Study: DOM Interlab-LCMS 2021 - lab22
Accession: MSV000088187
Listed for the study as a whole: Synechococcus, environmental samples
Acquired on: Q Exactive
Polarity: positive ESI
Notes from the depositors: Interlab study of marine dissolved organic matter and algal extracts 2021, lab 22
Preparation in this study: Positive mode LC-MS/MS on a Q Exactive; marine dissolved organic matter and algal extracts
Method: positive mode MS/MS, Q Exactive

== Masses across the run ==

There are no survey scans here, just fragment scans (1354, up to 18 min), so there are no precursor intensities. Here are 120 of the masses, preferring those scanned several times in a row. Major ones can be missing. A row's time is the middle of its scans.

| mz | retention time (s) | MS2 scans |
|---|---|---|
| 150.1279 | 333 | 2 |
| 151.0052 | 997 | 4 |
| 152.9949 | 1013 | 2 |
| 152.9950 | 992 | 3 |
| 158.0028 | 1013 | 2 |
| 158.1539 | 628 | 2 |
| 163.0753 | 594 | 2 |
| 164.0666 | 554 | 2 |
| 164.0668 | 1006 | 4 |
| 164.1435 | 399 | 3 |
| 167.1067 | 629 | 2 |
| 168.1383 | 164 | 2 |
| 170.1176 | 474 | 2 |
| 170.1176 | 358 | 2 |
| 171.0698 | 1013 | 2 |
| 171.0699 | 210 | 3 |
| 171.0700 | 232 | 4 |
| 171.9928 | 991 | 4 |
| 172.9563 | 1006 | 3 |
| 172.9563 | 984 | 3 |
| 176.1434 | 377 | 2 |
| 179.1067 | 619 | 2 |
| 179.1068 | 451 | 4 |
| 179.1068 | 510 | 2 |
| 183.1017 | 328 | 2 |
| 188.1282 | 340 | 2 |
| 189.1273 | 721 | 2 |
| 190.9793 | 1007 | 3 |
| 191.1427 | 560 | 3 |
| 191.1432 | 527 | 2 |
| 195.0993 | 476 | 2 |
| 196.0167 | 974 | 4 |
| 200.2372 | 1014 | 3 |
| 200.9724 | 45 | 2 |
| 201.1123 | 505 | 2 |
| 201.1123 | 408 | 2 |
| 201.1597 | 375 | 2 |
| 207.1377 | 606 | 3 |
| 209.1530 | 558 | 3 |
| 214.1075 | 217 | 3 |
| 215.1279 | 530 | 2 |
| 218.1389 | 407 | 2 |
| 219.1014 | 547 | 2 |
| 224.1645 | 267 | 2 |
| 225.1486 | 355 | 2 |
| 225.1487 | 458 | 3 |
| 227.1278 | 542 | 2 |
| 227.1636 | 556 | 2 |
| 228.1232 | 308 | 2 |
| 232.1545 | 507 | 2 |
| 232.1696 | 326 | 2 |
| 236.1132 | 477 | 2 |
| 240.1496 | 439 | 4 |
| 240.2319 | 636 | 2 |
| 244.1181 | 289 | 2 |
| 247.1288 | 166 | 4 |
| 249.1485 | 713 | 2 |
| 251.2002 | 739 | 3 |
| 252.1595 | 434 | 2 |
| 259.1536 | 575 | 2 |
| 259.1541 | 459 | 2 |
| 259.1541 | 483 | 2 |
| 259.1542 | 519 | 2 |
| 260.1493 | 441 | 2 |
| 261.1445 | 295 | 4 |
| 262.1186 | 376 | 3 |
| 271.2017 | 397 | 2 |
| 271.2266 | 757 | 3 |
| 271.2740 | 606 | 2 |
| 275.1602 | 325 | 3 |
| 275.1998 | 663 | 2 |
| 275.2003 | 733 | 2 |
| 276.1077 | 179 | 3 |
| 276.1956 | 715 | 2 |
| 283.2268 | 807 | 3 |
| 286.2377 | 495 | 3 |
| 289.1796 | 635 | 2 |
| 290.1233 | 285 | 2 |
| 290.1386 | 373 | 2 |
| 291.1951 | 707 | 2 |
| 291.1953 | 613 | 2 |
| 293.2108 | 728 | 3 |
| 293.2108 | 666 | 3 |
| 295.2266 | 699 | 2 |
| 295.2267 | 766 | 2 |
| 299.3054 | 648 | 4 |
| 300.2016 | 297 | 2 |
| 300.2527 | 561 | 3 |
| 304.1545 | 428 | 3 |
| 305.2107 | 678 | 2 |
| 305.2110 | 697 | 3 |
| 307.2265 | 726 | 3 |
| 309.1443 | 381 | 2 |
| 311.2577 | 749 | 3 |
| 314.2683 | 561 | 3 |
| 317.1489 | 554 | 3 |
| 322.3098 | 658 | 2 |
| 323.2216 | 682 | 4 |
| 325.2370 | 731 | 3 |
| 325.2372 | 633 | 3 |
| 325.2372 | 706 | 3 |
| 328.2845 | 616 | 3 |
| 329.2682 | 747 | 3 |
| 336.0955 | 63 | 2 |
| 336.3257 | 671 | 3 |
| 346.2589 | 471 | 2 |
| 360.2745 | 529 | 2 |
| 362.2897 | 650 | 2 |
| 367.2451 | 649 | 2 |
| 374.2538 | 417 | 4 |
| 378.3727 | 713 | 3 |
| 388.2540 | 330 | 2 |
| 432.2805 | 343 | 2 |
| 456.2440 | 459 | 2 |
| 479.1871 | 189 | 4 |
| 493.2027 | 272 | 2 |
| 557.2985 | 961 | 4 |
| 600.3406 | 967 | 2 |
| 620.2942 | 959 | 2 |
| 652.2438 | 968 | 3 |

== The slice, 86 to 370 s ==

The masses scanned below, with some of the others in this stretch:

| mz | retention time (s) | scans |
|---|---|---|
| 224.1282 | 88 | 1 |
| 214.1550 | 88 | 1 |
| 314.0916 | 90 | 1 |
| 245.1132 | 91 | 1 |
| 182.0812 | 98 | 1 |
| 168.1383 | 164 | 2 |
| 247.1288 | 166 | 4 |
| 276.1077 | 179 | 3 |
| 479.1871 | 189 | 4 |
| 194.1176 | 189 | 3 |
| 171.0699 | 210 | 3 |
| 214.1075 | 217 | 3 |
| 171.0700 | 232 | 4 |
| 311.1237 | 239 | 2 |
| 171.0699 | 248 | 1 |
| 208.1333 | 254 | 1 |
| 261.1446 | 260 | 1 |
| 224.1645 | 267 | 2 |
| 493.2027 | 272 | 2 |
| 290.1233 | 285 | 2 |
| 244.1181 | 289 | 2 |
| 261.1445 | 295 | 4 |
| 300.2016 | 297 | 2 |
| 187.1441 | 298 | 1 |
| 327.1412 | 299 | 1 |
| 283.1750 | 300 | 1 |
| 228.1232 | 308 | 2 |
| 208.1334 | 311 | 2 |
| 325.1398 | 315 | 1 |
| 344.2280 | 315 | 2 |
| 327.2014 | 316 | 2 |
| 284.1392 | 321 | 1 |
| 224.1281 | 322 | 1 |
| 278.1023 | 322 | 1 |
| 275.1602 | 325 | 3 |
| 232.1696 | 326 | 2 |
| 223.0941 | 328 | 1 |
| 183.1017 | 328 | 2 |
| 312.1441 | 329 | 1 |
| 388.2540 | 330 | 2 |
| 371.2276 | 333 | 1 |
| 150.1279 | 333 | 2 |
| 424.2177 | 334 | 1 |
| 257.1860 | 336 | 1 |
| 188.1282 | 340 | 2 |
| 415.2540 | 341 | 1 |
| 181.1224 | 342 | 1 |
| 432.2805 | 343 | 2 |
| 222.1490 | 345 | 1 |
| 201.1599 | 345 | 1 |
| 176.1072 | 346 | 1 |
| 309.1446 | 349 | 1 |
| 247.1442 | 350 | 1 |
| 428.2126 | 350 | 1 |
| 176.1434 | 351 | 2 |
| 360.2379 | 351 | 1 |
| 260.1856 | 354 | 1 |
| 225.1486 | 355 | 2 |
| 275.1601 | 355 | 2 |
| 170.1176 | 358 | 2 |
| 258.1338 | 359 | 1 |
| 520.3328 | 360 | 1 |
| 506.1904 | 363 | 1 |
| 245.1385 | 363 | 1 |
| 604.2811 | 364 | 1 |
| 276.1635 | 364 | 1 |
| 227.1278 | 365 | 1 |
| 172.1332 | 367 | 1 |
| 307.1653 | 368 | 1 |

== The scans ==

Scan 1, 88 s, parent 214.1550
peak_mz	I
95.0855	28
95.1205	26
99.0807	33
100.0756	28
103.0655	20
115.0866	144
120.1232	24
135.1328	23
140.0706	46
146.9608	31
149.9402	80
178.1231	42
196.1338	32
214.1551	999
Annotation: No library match. No formula scored well. Fragments with one fitting formula: 140.0706 C7H10NO2+, 115.0866 C5H11N2O+, 100.0756 C5H10NO+, 99.0807 C6H11O+, 95.0855 C7H11+.

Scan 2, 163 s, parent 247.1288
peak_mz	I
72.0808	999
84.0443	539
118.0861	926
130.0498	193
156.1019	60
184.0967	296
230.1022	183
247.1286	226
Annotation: Likely gamma-glutamylvaline, CC(C)C(NC(=O)CCC(N)C(=O)O)C(=O)O (C10H18N2O5, [M+H]+). Confidence 0.71. Class: Carboxylic acids and derivatives.
Structure candidates for C10H18N2O5 [M+H]+, most likely first:
  71% gamma-glutamylvaline, CC(C)C(NC(=O)CCC(N)C(=O)O)C(=O)O
  4% 2-amino-5-[[(1S)-1-carboxybutyl]amino]-5-oxopentanoic acid, CCCC(NC(=O)CCC(N)C(=O)O)C(=O)O
  25% none of these
Peaks:
  72.0808 = C4H10N+ valine immonium
  84.0443 = C4H6NO+
  118.0861 = C5H12NO2+
  130.0498 = C5H8NO3+
  156.1019 = C8H14NO2+ loss of C2H5NO3
  184.0967 = C9H14NO3+ loss of CH5NO2
  230.1022 = C10H16NO5+ loss of NH3
  247.1286 = C10H19N2O5+ (precursor)

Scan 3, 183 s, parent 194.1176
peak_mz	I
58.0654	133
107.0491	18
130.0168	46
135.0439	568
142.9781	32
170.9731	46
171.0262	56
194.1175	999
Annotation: Tentative composition C11H16NO2+. The call may need more than this one scan. Confidence 0.84.
Structure candidates for C11H16NO2 [M]+, most likely first:
  41% (4-carboxyphenyl)methyl-trimethylazanium, C[N+](C)(C)Cc1ccc(C(=O)O)cc1
  4% (3-carboxyphenyl)methyl-trimethylazanium, C[N+](C)(C)Cc1cccc(C(=O)O)c1
  55% none of these
Peaks:
  58.0654 = C3H8N+
  135.0439 = C8H7O2+ loss of C3H9N
  194.1175 = C11H16NO2+ (precursor)

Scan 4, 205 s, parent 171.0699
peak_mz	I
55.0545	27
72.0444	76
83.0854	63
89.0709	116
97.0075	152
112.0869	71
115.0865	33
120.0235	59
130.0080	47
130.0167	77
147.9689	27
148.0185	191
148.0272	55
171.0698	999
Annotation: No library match. No formula scored well. Fragments with one fitting formula: 112.0869 C5H10N3+, 83.0854 C6H11+, 55.0545 C4H7+.

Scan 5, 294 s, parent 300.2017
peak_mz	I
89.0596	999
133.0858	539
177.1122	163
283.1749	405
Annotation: C12H26O7, seen as [M+NH4]+; assigned to Hexaethylene glycol, OCCOCCOCCOCCOCCOCCO. Confidence 0.95. Class: Organooxygen compounds.
Structure candidates for C12H26O7 [M+NH4]+, most likely first:
  95% Hexaethylene glycol, OCCOCCOCCOCCOCCOCCO
  5% none of these
Peaks:
  89.0596 = C4H9O2+
  133.0858 = C6H13O3+
  283.1749 = C12H27O7+ loss of NH3

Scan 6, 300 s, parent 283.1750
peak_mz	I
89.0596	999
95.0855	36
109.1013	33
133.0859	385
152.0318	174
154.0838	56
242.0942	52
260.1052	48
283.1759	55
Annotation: Comes out with scan 5, and together they fit one molecule, C12H26O7, as [M+NH4]+ there and [M+H]+ here. Tentatively Hexaethylene glycol, OCCOCCOCCOCCOCCOCCO (C12H26O7, [M+H]+). Confidence 0.66. Class: Organooxygen compounds.
Structure candidates for C12H26O7 [M+H]+, most likely first:
  66% Hexaethylene glycol, OCCOCCOCCOCCOCCOCCO
  34% none of these
Peaks:
  89.0596 = C4H9O2+
  133.0859 = C6H13O3+
  283.1759 = C12H27O7+ (precursor)

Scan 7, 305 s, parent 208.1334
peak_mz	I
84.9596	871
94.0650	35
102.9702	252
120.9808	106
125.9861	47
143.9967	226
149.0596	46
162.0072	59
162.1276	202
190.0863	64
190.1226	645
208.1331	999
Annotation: Ion formula C12H18NO2+; adduct and structure open. This scan alone may not settle the call.

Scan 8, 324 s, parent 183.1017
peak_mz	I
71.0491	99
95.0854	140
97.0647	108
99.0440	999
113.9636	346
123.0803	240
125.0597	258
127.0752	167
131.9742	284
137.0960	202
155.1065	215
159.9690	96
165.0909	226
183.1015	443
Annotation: Likely formula C10H14O3 ([M+H]+, ion C10H15O3+). Confidence 0.84.
Peaks:
  71.0491 = C4H7O+
  95.0854 = C7H11+ loss of C3H4O3
  97.0647 = C6H9O+ loss of C4H6O2
  99.0440 = C5H7O2+ loss of C5H8O
  123.0803 = C8H11O+ loss of C2H4O2
  125.0597 = C7H9O2+ loss of C3H6O
  127.0752 = C7H11O2+ loss of C3H4O
  137.0960 = C9H13O+ loss of CH2O2
  155.1065 = C9H15O2+ loss of CO
  165.0909 = C10H13O2+ loss of H2O
  183.1015 = C10H15O3+ (precursor)

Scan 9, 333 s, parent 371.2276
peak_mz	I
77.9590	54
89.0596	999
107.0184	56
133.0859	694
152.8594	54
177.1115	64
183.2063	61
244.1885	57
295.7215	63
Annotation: C16H34O9, seen as [M+H]+; assigned to Octaethylene glycol, OCCOCCOCCOCCOCCOCCOCCOCCO. Confidence 0.90. Class: Organooxygen compounds.
Structure candidates for C16H34O9 [M+H]+, most likely first:
  90% Octaethylene glycol, OCCOCCOCCOCCOCCOCCOCCOCCO
  10% none of these
Peaks:
  89.0596 = C4H9O2+
  133.0859 = C6H13O3+
  177.1115 = C8H17O4+

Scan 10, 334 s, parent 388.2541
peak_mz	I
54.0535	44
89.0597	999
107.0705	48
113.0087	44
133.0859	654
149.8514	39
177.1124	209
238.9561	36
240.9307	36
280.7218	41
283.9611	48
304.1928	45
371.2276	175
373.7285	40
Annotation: Elutes with scan 9, and the two masses fit one molecule, C16H34O9, as [M+H]+ there and [M+NH4]+ here. Likely Octaethylene glycol, OCCOCCOCCOCCOCCOCCOCCOCCO (C16H34O9, [M+NH4]+). Confidence 0.87. Class: Organooxygen compounds.
Structure candidates for C16H34O9 [M+NH4]+, most likely first:
  87% Octaethylene glycol, OCCOCCOCCOCCOCCOCCOCCOCCO
  13% none of these
Peaks:
  89.0597 = C4H9O2+
  107.0705 = C4H11O3+
  133.0859 = C6H13O3+
  177.1124 = C8H17O4+
  371.2276 = C16H35O9+ loss of NH3

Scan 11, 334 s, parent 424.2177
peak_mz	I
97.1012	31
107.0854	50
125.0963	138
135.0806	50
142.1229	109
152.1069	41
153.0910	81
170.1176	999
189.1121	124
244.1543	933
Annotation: Ion formula C18H34NO10+; adduct and structure open. Confidence 0.98. Class: Fatty Acyls.
Peaks:
  107.0854 = C8H11+
  125.0963 = C8H13O+
  135.0806 = C9H11O+
  142.1229 = C8H16NO+
  152.1069 = C9H14NO+
  153.0910 = C9H13O2+
  170.1176 = C9H16NO2+
  189.1121 = C9H17O4+
  244.1543 = C12H22NO4+

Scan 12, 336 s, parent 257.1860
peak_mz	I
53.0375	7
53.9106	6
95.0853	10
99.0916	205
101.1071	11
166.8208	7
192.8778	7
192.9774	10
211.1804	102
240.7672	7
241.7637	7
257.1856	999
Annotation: Ion formula C13H25N2O3+; adduct and structure open. Confidence 0.97. Class: Carboxylic acids and derivatives.
Peaks:
  95.0853 = C7H11+
  99.0916 = C5H11N2+
  101.1071 = C5H13N2+
  211.1804 = C12H23N2O+ loss of CH2O2
  257.1856 = C13H25N2O3+ (precursor)

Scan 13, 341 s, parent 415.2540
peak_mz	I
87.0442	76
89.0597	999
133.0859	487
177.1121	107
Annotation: C18H38O10, seen as [M+H]+; assigned to Nonaethylene glycol, OCCOCCOCCOCCOCCOCCOCCOCCOCCO. Confidence 0.91. Class: Organooxygen compounds.
Structure candidates for C18H38O10 [M+H]+, most likely first:
  91% Nonaethylene glycol, OCCOCCOCCOCCOCCOCCOCCOCCOCCO
  9% none of these
Peaks:
  87.0442 = C4H7O2+
  89.0597 = C4H9O2+
  133.0859 = C6H13O3+
  177.1121 = C8H17O4+

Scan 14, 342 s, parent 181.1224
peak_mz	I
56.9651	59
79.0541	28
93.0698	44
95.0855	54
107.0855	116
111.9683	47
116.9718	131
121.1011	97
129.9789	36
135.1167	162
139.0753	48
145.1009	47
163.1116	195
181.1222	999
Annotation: Ion formula C11H17O2+; adduct and structure open. Confidence 1.00. Class: Benzofurans.
Peaks:
  79.0541 = C6H7+
  93.0698 = C7H9+ loss of C4H8O2
  95.0855 = C7H11+ loss of C4H6O2
  107.0855 = C8H11+ loss of C3H6O2
  121.1011 = C9H13+ loss of C2H4O2
  135.1167 = C10H15+ loss of CH2O2
  139.0753 = C8H11O2+ loss of C3H6
  145.1009 = C11H13+ loss of 2 H2O
  163.1116 = C11H15O+ loss of H2O
  181.1222 = C11H17O2+ (precursor)

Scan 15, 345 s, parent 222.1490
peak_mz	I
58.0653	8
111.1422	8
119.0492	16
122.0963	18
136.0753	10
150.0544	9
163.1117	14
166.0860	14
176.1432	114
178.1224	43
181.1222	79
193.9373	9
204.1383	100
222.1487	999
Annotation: Ion formula C13H20NO2+; adduct and structure open. Confidence 1.00.
Peaks:
  58.0653 = C3H8N+
  119.0492 = C8H7O+
  122.0963 = C8H12N+
  136.0753 = C8H10NO+ loss of C5H10O
  150.0544 = C8H8NO2+ loss of C5H12
  163.1117 = C11H15O+ loss of C2H5NO
  166.0860 = C9H12NO2+ loss of C4H8
  176.1432 = C12H18N+ loss of CH2O2
  178.1224 = C11H16NO+ loss of C2H4O
  181.1222 = C11H17O2+ loss of C2H3N
  204.1383 = C13H18NO+ loss of H2O
  222.1487 = C13H20NO2+ (precursor)

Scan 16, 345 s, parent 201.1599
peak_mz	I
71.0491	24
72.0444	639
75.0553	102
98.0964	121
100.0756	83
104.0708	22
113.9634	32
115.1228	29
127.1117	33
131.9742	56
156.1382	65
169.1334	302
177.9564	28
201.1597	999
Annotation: Likely formula C10H20N2O2 ([M+H]+, ion C10H21N2O2+). Confidence 0.85.
Peaks:
  72.0444 = C3H6NO+
  75.0553 = C2H7N2O+
  98.0964 = C6H12N+
  100.0756 = C5H10NO+
  115.1228 = C6H15N2+ loss of C4H6O2
  127.1117 = C8H15O+ loss of C2H6N2O
  156.1382 = C9H18NO+ loss of CH3NO
  169.1334 = C9H17N2O+ loss of CH4O
  201.1597 = C10H21N2O2+ (precursor)

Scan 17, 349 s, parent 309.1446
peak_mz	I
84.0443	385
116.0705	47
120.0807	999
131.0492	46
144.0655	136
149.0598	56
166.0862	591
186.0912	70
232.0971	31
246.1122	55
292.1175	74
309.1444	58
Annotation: Likely formula C15H20N2O5 ([M+H]+, ion C15H21N2O5+). Confidence 0.99. Class: Carboxylic acids and derivatives.
Structure candidates for C15H20N2O5 [M+H]+, most likely first:
  16% COC(=O)C(N)CCC(=O)NC(Cc1ccccc1)C(=O)O (in silico)
  84% none of these
Peaks:
  84.0443 = C4H6NO+
  116.0705 = C5H10NO2+
  120.0807 = C8H10N+
  131.0492 = C9H7O+
  144.0655 = C6H10NO3+
  149.0598 = C9H9O2+
  166.0862 = C9H12NO2+
  186.0912 = C12H12NO+
  246.1122 = C14H16NO3+ loss of CH5NO2
  292.1175 = C15H18NO5+ loss of NH3
  309.1444 = C15H21N2O5+ (precursor)

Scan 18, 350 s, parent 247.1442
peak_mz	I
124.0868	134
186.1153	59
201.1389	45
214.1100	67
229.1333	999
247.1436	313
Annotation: Ion formula C14H19N2O2+; adduct and structure open. Confidence 1.00.
Peaks:
  201.1389 = C13H17N2+ loss of CH2O2
  229.1333 = C14H17N2O+ loss of H2O
  247.1436 = C14H19N2O2+ (precursor)

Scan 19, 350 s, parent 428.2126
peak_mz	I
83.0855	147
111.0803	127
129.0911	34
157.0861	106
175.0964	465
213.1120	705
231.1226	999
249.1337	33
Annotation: Likely formula C17H30O11 ([M+NH4]+, ion C17H34NO11+). Confidence 0.99. Class: Saccharolipids.
Peaks:
  83.0855 = C6H11+
  111.0803 = C7H11O+
  157.0861 = C8H13O3+
  175.0964 = C8H15O4+
  213.1120 = C11H17O4+
  231.1226 = C11H19O5+

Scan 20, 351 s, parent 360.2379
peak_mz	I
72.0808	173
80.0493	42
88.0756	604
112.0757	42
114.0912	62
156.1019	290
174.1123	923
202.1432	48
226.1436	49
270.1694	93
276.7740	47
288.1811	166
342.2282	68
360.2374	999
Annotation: Likely formula C18H33NO6 ([M+H]+, ion C18H34NO6+). Confidence 0.83.
Peaks:
  72.0808 = C4H10N+
  80.0493 = C5H6N+
  88.0756 = C4H10NO+
  112.0757 = C6H10NO+
  114.0912 = C6H12NO+
  156.1019 = C8H14NO2+
  174.1123 = C8H16NO3+
  202.1432 = C10H20NO3+
  226.1436 = C12H20NO3+
  270.1694 = C14H24NO4+ loss of C4H10O2
  288.1811 = C14H26NO5+ loss of C4H8O
  342.2282 = C18H32NO5+ loss of H2O
  360.2374 = C18H34NO6+ (precursor)

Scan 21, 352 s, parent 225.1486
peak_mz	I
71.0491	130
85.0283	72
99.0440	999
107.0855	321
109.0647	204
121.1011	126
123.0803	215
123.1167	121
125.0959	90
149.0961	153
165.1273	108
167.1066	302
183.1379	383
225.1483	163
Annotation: Ion formula C13H21O3+; adduct and structure open. Confidence 1.00.
Peaks:
  71.0491 = C4H7O+
  85.0283 = C4H5O2+
  99.0440 = C5H7O2+
  107.0855 = C8H11+
  109.0647 = C7H9O+
  121.1011 = C9H13+
  123.0803 = C8H11O+
  123.1167 = C9H15+
  125.0959 = C8H13O+
  149.0961 = C10H13O+ loss of C3H8O2
  165.1273 = C11H17O+ loss of C2H4O2
  167.1066 = C10H15O2+ loss of C3H6O
  183.1379 = C11H19O2+ loss of C2H2O
  225.1483 = C13H21O3+ (precursor)

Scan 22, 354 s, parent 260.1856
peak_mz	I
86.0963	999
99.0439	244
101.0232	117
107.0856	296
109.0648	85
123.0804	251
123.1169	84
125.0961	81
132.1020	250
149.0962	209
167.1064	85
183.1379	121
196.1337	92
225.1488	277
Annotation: Ion formula C13H26NO4+; adduct and structure open. Confidence 0.99.
Peaks:
  99.0439 = C5H7O2+
  101.0232 = C4H5O3+
  107.0856 = C8H11+
  109.0648 = C7H9O+
  123.0804 = C8H11O+
  123.1169 = C9H15+
  125.0961 = C8H13O+
  149.0962 = C10H13O+
  167.1064 = C10H15O2+
  183.1379 = C11H19O2+ loss of C2H7NO2
  196.1337 = C11H18NO2+
  225.1488 = C13H21O3+ loss of H2O + NH3

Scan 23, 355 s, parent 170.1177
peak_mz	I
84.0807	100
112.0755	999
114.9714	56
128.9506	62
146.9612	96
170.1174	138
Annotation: Likely formula C9H15NO2 ([M+H]+, ion C9H16NO2+). Confidence 0.75.
Peaks:
  84.0807 = C5H10N+ loss of C4H6O2
  112.0755 = C6H10NO+ loss of C3H6O
  170.1174 = C9H16NO2+ (precursor)

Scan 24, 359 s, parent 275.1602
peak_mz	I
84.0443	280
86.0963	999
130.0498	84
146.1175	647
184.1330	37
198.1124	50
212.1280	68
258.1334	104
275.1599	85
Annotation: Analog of gamma-Glutamylleucine (CC(C)CC(NC(=O)CCC(N)C(=O)O)C(=O)O); mass difference +14.0157, +CH2. Formula C12H22N2O5, [M+H]+. Reads as one more CH2 (methylated form or homolog).
Peaks:
  84.0443 = C4H6NO+
  86.0963 = C5H12N+
  130.0498 = C5H8NO3+
  146.1175 = C7H16NO2+
  184.1330 = C10H18NO2+ loss of C2H5NO3
  198.1124 = C10H16NO3+ loss of C2H7NO2
  212.1280 = C11H18NO3+ loss of CH5NO2
  258.1334 = C12H20NO5+ loss of NH3
  275.1599 = C12H23N2O5+ (precursor)

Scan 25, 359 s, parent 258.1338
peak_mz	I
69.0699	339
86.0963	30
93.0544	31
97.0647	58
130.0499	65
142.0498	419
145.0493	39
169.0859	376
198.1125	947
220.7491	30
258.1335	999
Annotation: Comes out with scan 24, and together they fit one molecule, C12H22N2O5, as [M+H]+ there and [M+H-NH3]+ here. So this ion is probably C12H20NO5+.
Peaks:
  69.0699 = C5H9+
  97.0647 = C6H9O+
  130.0499 = C5H8NO3+
  142.0498 = C6H8NO3+
  145.0493 = C6H9O4+
  169.0859 = C9H13O3+ loss of C3H7NO2
  198.1125 = C10H16NO3+ loss of C2H4O2
  258.1335 = C12H20NO5+ (precursor)

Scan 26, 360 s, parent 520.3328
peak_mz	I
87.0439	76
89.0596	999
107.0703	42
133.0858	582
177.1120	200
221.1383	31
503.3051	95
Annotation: [M+NH4]+ of undecaethylene glycol (C22H46O12); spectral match. OCCOCCOCCOCCOCCOCCOCCOCCOCCOCCOCCO Regioisomers cannot be ruled out by MS2. (Organic oxygen compounds > Organooxygen compounds).
Peaks:
  87.0439 = C4H7O2+
  89.0596 = C4H9O2+
  133.0858 = C6H13O3+
  177.1120 = C8H17O4+
  221.1383 = C10H21O5+
  503.3051 = C22H47O12+ loss of NH3

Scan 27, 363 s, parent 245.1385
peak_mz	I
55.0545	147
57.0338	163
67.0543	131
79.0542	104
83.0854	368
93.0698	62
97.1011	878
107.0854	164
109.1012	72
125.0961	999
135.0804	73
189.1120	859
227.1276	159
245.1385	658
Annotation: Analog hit: Diethyl 2-methyl-3-oxosuccinate | CCOC(=O)C(=O)C(C)C(=O)OCC | [M+H]+ | delta +42.0470 | +C3H6. Formula C12H20O5, [M+H]+. The formula is firmer than the structure.
Peaks:
  55.0545 = C4H7+
  57.0338 = C3H5O+
  67.0543 = C5H7+
  79.0542 = C6H7+
  83.0854 = C6H11+
  93.0698 = C7H9+
  97.1011 = C7H13+
  107.0854 = C8H11+
  109.1012 = C8H13+
  125.0961 = C8H13O+
  135.0804 = C9H11O+
  189.1120 = C9H17O4+ loss of C3H4O
  245.1385 = C12H21O5+ (precursor)

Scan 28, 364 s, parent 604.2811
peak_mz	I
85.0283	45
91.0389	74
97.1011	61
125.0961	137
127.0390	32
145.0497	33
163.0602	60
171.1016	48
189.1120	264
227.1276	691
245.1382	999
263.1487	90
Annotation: Likely formula C24H42O16 ([M+NH4]+, ion C24H46NO16+). Confidence 0.99.
Peaks:
  85.0283 = C4H5O2+
  91.0389 = C3H7O3+
  97.1011 = C7H13+
  125.0961 = C8H13O+
  163.0602 = C6H11O5+
  171.1016 = C9H15O3+
  189.1120 = C9H17O4+
  227.1276 = C12H19O4+
  245.1382 = C12H21O5+
  263.1487 = C12H23O6+

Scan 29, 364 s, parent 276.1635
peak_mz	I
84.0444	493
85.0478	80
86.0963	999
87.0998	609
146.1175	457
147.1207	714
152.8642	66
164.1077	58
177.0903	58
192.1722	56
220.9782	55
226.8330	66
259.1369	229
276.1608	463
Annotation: Likely formula C12H22N2O5 ([M+H]+, ion C12H23N2O5+). What was isolated is the M+1 isotope of that ion. Confidence 0.78.

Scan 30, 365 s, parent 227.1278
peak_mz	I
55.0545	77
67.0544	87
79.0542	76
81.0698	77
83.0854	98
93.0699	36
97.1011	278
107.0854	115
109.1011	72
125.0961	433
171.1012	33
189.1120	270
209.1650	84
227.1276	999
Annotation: Ion formula C12H19O4+; adduct and structure open. Confidence 1.00.
Peaks:
  55.0545 = C4H7+
  67.0544 = C5H7+
  79.0542 = C6H7+
  81.0698 = C6H9+
  83.0854 = C6H11+
  93.0699 = C7H9+
  97.1011 = C7H13+
  107.0854 = C8H11+
  109.1011 = C8H13+
  125.0961 = C8H13O+
  171.1012 = C9H15O3+ loss of C3H4O
  189.1120 = C9H17O4+ loss of C3H2
  227.1276 = C12H19O4+ (precursor)

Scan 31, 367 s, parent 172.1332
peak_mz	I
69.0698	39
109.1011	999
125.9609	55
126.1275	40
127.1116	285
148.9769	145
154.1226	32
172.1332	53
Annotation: Ion formula C9H18NO2+; adduct and structure open. Confidence 1.00.
Peaks:
  109.1011 = C8H13+ loss of CH5NO2
  126.1275 = C8H16N+ loss of CH2O2
  127.1116 = C8H15O+ loss of CH3NO
  172.1332 = C9H18NO2+ (precursor)

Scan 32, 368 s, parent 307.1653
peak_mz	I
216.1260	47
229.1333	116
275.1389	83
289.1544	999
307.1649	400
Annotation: Likely formula C16H22N2O4 ([M+H]+, ion C16H23N2O4+). Confidence 0.92.
Peaks:
  229.1333 = C14H17N2O+ loss of C2H6O3
  275.1389 = C15H19N2O3+ loss of CH4O
  289.1544 = C16H21N2O3+ loss of H2O
  307.1649 = C16H23N2O4+ (precursor)

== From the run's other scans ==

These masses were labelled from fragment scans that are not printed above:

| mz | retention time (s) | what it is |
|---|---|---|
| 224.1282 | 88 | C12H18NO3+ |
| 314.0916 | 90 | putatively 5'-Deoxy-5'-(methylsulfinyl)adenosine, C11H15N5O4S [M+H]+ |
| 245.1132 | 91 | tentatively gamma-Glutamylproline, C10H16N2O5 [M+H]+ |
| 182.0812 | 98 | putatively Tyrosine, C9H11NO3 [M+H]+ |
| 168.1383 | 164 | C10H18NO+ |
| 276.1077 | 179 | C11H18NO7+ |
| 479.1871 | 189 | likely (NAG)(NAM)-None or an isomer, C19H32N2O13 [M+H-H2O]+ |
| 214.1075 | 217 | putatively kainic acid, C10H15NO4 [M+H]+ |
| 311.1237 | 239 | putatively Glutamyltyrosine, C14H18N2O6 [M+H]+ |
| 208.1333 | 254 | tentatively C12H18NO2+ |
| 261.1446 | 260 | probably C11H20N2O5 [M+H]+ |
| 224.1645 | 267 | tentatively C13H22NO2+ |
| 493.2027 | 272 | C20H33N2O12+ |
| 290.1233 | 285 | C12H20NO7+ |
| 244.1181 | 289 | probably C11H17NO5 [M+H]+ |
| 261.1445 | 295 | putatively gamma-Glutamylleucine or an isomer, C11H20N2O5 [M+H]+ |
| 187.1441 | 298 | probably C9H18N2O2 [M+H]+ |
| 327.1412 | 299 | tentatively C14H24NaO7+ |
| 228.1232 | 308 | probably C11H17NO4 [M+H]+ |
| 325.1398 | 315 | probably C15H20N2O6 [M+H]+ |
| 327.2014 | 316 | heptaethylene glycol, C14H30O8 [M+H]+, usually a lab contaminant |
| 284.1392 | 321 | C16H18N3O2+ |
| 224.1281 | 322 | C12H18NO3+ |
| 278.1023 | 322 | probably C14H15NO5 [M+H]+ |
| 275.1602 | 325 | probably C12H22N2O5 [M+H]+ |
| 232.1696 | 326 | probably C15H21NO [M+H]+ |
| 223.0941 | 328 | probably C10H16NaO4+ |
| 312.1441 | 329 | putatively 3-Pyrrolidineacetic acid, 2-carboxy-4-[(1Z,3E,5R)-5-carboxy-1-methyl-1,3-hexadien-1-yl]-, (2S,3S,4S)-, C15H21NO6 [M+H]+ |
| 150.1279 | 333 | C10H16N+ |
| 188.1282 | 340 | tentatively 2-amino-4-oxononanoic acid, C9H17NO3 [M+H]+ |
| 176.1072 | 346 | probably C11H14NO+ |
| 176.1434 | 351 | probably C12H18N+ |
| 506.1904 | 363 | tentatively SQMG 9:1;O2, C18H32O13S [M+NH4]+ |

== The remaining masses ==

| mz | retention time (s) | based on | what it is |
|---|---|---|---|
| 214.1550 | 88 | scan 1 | no label |
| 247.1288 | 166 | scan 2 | likely gamma-glutamylvaline, C10H18N2O5 [M+H]+ |
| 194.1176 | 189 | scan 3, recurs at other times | tentatively C11H16NO2+ (perhaps background, or a peak's tail) |
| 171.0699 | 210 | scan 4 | no label |
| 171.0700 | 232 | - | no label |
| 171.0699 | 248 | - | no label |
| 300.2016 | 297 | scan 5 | Hexaethylene glycol, C12H26O7 [M+NH4]+, usually a lab contaminant |
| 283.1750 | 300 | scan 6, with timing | probably [M+H]+ of the molecule that gives 300.2016 (Hexaethylene glycol), usually a lab contaminant |
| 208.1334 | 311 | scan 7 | probably C12H18NO2+ |
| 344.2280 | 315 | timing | probably [M+NH4]+ of the molecule that gives 327.2014 (heptaethylene glycol), usually a lab contaminant |
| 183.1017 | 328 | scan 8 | probably C10H14O3 [M+H]+ |
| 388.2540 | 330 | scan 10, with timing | probably [M+NH4]+ of the molecule that gives 371.2276 (Octaethylene glycol), usually a lab contaminant |
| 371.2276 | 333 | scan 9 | Octaethylene glycol, C16H34O9 [M+H]+, usually a lab contaminant |
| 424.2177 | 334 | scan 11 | C18H34NO10+ |
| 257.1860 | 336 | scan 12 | C13H25N2O3+ |
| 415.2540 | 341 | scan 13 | Nonaethylene glycol, C18H38O10 [M+H]+, usually a lab contaminant |
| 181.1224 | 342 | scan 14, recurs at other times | C11H17O2+ (perhaps background, or a peak's tail) |
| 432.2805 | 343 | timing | probably [M+NH4]+ of the molecule that gives 415.2540 (Nonaethylene glycol), usually a lab contaminant |
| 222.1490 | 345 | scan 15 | C13H20NO2+ |
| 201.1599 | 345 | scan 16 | probably C10H20N2O2 [M+H]+ |
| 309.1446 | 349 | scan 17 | probably C15H20N2O5 [M+H]+ |
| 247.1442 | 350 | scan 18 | C14H19N2O2+ |
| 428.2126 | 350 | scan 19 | probably C17H30O11 [M+NH4]+ |
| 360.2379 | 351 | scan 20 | probably C18H33NO6 [M+H]+ |
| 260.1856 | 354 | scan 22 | C13H26NO4+ |
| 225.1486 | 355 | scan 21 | C13H21O3+ |
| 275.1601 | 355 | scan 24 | probably C12H22N2O5 [M+H]+ |
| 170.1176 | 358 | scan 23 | probably C9H15NO2 [M+H]+ |
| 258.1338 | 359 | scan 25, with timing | probably [M+H-NH3]+ of the molecule that gives 275.1601 (C12H22N2O5) |
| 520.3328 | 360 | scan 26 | putatively undecaethylene glycol, C22H46O12 [M+NH4]+, usually a lab contaminant |
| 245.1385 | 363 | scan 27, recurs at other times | probably C12H20O5 [M+H]+ (perhaps background, or a peak's tail) |
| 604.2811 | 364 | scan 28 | probably C24H42O16 [M+NH4]+ |
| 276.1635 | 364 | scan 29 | perhaps an isotope peak of C12H23N2O5+ |
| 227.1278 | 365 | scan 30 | C12H19O4+ |
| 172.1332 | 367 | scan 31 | C9H18NO2+ |
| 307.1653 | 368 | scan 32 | probably C16H22N2O4 [M+H]+ |

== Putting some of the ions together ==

- At 297 s, 2 masses probably come from one molecule, Hexaethylene glycol (C12H26O7), usually a lab contaminant: 300.2016 [M+NH4]+ and 283.1750 [M+H]+.
- At 316 s, 2 masses probably come from one molecule, heptaethylene glycol (C14H30O8), usually a lab contaminant: 327.2014 [M+H]+ and 344.2280 [M+NH4]+.
- At 333 s, 2 masses probably come from one molecule, Octaethylene glycol (C16H34O9), usually a lab contaminant: 371.2276 [M+H]+ and 388.2540 [M+NH4]+.
- At 341 s, 2 masses probably come from one molecule, Nonaethylene glycol (C18H38O10), usually a lab contaminant: 415.2540 [M+H]+ and 432.2805 [M+NH4]+.
- At 355 s, 2 masses probably come from one molecule, C12H22N2O5: 275.1601 [M+H]+ and 258.1338 [M+H-NH3]+.